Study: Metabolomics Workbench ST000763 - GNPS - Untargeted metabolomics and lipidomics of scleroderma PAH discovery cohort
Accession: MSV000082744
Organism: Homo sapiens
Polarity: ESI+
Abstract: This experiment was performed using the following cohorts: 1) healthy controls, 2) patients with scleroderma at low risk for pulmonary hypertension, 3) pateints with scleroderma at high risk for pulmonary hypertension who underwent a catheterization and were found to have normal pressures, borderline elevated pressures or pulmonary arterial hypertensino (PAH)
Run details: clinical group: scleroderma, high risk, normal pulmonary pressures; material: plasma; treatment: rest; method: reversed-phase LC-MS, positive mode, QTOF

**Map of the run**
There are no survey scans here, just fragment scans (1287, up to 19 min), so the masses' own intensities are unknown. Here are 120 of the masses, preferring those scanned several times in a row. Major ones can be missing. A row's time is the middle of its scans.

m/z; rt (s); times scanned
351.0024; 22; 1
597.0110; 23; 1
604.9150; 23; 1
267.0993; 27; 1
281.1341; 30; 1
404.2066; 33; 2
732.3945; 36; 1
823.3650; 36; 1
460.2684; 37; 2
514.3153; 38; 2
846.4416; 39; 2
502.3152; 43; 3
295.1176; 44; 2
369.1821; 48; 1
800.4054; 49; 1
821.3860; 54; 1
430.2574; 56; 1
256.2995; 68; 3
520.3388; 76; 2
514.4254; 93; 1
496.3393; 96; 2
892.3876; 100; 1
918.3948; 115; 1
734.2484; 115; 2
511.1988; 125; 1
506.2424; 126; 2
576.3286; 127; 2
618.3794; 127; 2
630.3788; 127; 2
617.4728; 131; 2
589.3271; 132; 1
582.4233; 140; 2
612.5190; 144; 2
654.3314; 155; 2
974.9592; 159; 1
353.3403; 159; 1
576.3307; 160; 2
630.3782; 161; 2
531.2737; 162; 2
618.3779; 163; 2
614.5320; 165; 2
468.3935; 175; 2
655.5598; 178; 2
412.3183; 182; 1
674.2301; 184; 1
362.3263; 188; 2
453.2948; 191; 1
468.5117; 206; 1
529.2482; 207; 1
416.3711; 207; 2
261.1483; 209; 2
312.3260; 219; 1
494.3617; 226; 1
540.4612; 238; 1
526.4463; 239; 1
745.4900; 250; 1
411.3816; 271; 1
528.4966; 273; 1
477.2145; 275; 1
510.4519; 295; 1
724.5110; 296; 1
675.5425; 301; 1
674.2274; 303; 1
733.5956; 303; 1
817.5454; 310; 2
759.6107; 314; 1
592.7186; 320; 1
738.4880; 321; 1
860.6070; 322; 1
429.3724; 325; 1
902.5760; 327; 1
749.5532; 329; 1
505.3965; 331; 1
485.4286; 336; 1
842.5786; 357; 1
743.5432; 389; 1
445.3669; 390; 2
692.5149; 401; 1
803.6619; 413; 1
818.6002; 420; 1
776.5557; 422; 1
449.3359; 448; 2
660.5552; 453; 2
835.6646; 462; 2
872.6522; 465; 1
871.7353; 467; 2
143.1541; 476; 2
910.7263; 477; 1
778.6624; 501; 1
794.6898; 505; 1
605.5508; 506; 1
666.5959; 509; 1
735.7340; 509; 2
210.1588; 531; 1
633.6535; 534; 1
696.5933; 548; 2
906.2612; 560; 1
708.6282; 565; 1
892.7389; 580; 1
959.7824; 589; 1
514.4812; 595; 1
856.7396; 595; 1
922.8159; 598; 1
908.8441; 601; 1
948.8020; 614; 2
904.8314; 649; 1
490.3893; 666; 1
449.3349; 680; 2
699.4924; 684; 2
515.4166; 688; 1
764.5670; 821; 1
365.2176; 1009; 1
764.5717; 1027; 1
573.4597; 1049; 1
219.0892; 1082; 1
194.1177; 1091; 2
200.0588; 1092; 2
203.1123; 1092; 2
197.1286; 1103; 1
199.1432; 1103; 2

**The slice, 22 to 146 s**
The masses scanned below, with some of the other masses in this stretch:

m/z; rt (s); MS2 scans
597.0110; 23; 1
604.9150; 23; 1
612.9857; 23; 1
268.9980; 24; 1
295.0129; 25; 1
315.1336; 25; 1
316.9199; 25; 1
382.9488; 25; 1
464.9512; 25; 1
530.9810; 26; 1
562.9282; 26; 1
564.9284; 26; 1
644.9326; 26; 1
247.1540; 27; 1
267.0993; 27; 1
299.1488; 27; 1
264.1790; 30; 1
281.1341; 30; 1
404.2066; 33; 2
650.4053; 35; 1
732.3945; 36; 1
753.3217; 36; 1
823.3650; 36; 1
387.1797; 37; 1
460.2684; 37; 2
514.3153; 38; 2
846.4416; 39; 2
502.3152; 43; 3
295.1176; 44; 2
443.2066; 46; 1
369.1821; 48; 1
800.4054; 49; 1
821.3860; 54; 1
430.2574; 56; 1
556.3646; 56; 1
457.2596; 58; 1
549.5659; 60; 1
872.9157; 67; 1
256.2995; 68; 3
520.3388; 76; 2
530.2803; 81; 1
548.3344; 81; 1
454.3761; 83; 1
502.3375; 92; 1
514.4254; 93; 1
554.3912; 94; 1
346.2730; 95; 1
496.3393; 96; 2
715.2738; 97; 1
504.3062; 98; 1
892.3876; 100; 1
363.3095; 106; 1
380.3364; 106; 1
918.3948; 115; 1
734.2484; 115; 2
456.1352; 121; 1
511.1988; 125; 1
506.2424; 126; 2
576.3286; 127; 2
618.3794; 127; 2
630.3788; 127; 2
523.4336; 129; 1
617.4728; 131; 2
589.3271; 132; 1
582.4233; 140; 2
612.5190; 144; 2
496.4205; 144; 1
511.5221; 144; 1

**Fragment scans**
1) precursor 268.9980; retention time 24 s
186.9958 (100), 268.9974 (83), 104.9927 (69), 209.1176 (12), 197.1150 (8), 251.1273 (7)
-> Likely salt cluster ion: C6H9O6Na4+. Confidence 0.97.

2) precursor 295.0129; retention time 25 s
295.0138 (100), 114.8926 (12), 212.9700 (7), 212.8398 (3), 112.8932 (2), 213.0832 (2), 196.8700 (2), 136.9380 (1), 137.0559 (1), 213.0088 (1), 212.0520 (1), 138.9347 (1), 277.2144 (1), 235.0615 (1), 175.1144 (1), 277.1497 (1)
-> Reads as inorganic or metal-containing ion. Confidence 0.80.

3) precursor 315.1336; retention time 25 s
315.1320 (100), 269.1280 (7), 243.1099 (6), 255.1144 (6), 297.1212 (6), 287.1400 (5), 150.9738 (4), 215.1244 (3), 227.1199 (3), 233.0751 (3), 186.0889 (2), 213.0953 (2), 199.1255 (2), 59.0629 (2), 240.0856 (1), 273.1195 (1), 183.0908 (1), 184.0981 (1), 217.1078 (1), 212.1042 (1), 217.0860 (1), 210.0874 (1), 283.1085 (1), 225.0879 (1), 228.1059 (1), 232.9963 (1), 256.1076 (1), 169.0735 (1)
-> Precursor loses CO to 287.1400, CH4O to 283.1085, CH2O2 to 269.1280, C5H8O4 to 183.0908.

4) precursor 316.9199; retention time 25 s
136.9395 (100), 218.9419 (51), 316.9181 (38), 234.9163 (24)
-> Likely salt cluster ion: C4H9O8PNaK2+. Confidence 0.97.

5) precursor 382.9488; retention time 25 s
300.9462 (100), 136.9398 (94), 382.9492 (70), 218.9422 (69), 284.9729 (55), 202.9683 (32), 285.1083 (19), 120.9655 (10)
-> Reads as inorganic or metal-containing ion. Confidence 0.80.

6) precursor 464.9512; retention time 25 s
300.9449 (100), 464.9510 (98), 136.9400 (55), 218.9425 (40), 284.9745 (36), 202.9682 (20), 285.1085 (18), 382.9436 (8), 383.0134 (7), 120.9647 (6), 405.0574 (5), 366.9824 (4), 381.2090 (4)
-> Reads as inorganic or metal-containing ion. Confidence 0.80.

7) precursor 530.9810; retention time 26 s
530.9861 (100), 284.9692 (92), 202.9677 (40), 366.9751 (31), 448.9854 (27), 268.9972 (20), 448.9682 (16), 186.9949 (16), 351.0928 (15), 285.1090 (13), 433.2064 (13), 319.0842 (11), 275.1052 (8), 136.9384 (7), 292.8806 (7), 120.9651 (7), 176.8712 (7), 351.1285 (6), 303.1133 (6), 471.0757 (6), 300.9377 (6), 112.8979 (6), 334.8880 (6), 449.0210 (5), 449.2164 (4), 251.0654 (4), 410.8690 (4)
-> Reads as inorganic or metal-containing ion. Confidence 0.80.

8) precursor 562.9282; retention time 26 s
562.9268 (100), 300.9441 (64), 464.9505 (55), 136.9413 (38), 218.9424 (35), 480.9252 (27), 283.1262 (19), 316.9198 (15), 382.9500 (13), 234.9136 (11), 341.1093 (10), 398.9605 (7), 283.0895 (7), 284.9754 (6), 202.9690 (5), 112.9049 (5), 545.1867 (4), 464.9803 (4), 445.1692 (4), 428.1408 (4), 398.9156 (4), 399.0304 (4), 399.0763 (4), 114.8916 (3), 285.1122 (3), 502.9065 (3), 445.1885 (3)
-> Reads as inorganic or metal-containing ion. Confidence 0.80.

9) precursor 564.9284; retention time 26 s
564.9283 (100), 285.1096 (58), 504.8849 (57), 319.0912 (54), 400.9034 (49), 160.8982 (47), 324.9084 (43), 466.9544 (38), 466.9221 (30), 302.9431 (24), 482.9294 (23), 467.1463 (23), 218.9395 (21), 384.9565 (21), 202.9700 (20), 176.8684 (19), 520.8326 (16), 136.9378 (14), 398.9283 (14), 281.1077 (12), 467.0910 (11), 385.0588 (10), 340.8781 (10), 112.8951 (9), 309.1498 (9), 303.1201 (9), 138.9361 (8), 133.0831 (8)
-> Reads as inorganic or metal-containing ion. Confidence 0.65.

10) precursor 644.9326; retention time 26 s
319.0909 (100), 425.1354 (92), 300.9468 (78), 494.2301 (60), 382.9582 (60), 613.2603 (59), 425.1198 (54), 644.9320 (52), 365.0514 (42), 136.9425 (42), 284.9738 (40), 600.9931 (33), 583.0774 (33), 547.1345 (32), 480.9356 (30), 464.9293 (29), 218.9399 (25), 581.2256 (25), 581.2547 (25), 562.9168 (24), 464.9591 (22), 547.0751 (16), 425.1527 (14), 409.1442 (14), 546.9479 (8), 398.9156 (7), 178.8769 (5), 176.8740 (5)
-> Reads as inorganic or metal-containing ion. A better scan would help confirm this. Confidence 0.78.

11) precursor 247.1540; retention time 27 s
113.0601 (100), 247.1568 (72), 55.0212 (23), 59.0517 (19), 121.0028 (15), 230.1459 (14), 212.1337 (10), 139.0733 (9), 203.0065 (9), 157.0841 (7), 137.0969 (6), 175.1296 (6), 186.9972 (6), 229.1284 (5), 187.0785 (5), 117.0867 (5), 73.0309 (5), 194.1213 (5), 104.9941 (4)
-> Candidate ion formulas, none certain: C12H23O5+ 0.21. By mass alone: 113.0601 C6H9O2+.

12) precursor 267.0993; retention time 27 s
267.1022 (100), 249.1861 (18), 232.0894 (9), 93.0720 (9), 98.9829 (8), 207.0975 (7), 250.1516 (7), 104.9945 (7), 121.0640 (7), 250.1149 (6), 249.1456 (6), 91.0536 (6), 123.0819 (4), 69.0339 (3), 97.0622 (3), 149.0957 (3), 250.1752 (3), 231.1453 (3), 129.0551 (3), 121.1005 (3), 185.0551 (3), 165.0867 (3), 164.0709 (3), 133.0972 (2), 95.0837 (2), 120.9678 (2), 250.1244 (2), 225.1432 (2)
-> By mass alone: 133.0972 C5H13N2O2+, 129.0551 C6H9O3+, 121.1005 C9H13+, 91.0536 C7H7+, 69.0339 C4H5O+. Possible markers: 91.0536 (benzyl or tropylium).

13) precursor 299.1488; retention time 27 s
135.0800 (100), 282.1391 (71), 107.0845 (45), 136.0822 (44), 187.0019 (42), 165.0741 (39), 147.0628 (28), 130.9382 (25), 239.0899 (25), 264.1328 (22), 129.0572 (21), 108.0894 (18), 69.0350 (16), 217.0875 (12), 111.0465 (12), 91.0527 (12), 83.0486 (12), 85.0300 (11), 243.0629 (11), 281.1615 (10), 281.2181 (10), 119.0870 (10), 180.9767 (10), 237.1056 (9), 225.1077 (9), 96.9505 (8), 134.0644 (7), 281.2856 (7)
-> Best ion formula, uncertain: C15H23O6+. This ion alone may not settle the call.

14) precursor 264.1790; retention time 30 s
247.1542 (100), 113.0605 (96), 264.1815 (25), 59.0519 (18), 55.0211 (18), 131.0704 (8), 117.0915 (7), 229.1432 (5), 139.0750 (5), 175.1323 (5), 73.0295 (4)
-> Best ion formula, uncertain: C12H26NO5+. Confidence 0.76.
Peak assignments: 113.0605 = C6H9O2+; 117.0915 = C6H13O2+ (loss of C6H13NO3); 131.0704 = C6H11O3+ (loss of C6H15NO2); 139.0750 = C8H11O2+; 175.1323 = C9H19O3+ (loss of C3H7NO2); 229.1432 = C12H21O4+ (loss of H2O + NH3); 247.1542 = C12H23O5+ (loss of NH3); 264.1815 = precursor

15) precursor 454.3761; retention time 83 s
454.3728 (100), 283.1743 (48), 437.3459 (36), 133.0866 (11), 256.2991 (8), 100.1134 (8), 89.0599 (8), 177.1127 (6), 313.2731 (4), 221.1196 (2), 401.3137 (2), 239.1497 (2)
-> C23H52NO7+; most likely C23H48O7 as [M+NH4]+. No structure assigned. Confidence 0.96.
Peak assignments: 89.0599 = C4H9O2+; 133.0866 = C6H13O3+; 177.1127 = C8H17O4+; 239.1497 = C10H23O6+; 256.2991 = C17H38N+ (loss of C6H14O7); 283.1743 = C12H27O7+ (loss of C11H25N); 437.3459 = C23H49O7+ (loss of NH3); 454.3728 = precursor
Possible structures for C23H48O7 [M+NH4]+ (probability): CCCCCCCCCCCOCCOCCOCCOCCOCCOCCO 0.39; CCCCCCCCCC(C)OCCOCCOCCOCCOCCOCCO (in silico) 0.03; not listed 0.58

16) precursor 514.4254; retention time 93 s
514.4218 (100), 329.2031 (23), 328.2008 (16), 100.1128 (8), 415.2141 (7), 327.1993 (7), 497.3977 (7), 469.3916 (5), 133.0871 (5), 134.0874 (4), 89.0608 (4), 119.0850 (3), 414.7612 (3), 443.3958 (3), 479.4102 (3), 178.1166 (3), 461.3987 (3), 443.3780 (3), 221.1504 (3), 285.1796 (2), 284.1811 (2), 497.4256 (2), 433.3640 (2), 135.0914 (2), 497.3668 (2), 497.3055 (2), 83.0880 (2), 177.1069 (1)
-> By mass alone: 135.0914 C8H11N2+, 119.0850 C9H11+, 100.1128 C6H14N+.

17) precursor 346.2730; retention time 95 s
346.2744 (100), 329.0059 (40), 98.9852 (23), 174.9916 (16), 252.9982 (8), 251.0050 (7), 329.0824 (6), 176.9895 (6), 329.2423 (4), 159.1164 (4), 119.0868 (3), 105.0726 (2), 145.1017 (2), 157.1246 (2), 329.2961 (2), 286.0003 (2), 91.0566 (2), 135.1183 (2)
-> Best ion formula, uncertain: C22H36NO2+. The call may need more than this one scan.

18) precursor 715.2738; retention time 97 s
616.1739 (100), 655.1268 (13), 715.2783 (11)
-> Candidate ion formulas, none certain: C40H43O12+ 0.30.

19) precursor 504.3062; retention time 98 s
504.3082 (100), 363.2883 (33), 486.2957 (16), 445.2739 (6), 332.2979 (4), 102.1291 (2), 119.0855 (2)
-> Fragments are those of a lysophosphatidylethanolamine. Mass fits LPE 20:3, C25H46NO7P, as [M+H]+.
Peak assignments: 119.0855 = C9H11+; 363.2883 = C23H39O3+ (loss of C2H8NO4P); 445.2739 = C23H42O6P+ (loss of C2H5NO); 504.3082 = precursor

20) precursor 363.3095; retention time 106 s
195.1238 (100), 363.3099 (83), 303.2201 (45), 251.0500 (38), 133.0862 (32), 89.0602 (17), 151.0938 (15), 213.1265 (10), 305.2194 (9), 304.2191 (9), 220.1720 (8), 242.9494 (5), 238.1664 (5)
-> C20H43O5+; most likely C20H42O5 as [M+H]+. No structure assigned. Confidence 0.91. Class: Organooxygen compounds.
Peak assignments: 195.1238 = C8H19O5+ (loss of C12H24); 363.3099 = precursor
Possible structures for C20H42O5 [M+H]+ (probability): 3,6,9,12-Tetraoxatetracosan-1-ol, CCCCCCCCCCCCOCCOCCOCCOCCO 0.48; not listed 0.52

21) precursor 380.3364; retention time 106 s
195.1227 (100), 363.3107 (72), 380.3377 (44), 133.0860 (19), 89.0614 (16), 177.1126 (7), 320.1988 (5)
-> Comes out with scan 20, and together they fit one molecule, C20H42O5, as [M+H]+ there and [M+NH4]+ here. Likely 3,6,9,12-Tetraoxatetracosan-1-ol, CCCCCCCCCCCCOCCOCCOCCOCCO or a close isomer (C20H42O5, [M+NH4]+). Confidence 0.79. Class: Organooxygen compounds.
Peak assignments: 195.1227 = C8H19O5+ (loss of C12H27N); 363.3107 = C20H43O5+ (loss of NH3); 380.3377 = precursor

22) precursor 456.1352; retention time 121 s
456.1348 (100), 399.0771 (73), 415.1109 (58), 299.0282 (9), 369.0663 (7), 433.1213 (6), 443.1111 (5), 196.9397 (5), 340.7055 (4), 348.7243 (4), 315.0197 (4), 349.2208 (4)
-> Unassigned.

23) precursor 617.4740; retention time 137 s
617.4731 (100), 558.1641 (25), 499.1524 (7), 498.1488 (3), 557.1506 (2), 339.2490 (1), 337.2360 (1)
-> Best ion formula, uncertain: C36H66NaO6+. This ion alone may not settle the call.

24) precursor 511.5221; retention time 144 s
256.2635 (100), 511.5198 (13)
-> The ion is C32H67N2O2+. Confidence 0.97.
Peak assignments: 256.2635 = C16H34NO+; 511.5198 = precursor

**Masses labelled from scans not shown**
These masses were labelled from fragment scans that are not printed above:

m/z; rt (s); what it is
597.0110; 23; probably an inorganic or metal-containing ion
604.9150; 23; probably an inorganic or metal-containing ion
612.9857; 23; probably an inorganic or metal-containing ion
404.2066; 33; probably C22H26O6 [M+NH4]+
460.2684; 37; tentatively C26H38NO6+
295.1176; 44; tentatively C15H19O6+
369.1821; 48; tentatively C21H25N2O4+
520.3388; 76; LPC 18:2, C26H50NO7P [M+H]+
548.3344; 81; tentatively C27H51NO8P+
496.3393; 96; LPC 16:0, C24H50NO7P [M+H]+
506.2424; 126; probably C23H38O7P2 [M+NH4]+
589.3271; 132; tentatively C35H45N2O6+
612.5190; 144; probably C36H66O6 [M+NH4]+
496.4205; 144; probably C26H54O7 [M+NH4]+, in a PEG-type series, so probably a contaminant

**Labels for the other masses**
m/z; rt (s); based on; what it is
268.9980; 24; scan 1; probably a salt cluster ion
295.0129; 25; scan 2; probably an inorganic or metal-containing ion
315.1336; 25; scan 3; no label
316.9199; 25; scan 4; probably a salt cluster ion
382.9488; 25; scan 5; probably an inorganic or metal-containing ion
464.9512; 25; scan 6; probably an inorganic or metal-containing ion
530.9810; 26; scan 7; probably an inorganic or metal-containing ion
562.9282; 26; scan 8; probably an inorganic or metal-containing ion
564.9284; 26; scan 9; probably an inorganic or metal-containing ion
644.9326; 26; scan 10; probably an inorganic or metal-containing ion
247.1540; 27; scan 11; no label
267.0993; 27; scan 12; no label
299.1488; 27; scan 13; tentatively C15H23O6+
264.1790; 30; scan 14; tentatively C12H26NO5+
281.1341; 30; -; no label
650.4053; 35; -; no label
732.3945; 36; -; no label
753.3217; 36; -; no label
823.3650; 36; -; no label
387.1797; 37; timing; probably [M+H]+ of the molecule that gives 404.2066 (C22H26O6)
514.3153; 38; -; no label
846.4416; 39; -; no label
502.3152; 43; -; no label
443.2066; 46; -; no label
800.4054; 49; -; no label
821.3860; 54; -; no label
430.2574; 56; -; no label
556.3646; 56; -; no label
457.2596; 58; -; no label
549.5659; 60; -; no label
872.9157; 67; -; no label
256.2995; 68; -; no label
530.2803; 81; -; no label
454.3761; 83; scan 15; probably C23H48O7 [M+NH4]+
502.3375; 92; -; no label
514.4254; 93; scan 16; no label
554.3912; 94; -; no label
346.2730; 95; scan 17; tentatively C22H36NO2+
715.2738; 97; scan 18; no label
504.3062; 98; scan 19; LPE 20:3, C25H46NO7P [M+H]+
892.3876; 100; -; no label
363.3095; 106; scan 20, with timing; probably [M+H]+ of the molecule that gives 380.3364 (likely 3,6,9,12-Tetraoxatetracosan-1-ol or an isomer), usually a lab contaminant
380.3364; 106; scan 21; likely 3,6,9,12-Tetraoxatetracosan-1-ol or an isomer, C20H42O5 [M+NH4]+, usually a lab contaminant
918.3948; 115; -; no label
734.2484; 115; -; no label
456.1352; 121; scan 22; no label
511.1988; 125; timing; probably [M+Na]+ of the molecule that gives 506.2424 (C23H38O7P2)
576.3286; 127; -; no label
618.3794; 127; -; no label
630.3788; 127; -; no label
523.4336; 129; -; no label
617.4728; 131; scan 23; tentatively C36H66NaO6+
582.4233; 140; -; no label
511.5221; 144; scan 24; C32H67N2O2+

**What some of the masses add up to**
- At 33 s, 2 masses probably come from one molecule, C22H26O6: 404.2066 [M+NH4]+ and 387.1797 [M+H]+.
- At 106 s, 2 masses probably come from one molecule, likely 3,6,9,12-Tetraoxatetracosan-1-ol or an isomer (C20H42O5), usually a lab contaminant: 380.3364 [M+NH4]+ and 363.3095 [M+H]+.
- At 126 s, 2 masses probably come from one molecule, C23H38O7P2: 506.2424 [M+NH4]+ and 511.1988 [M+Na]+.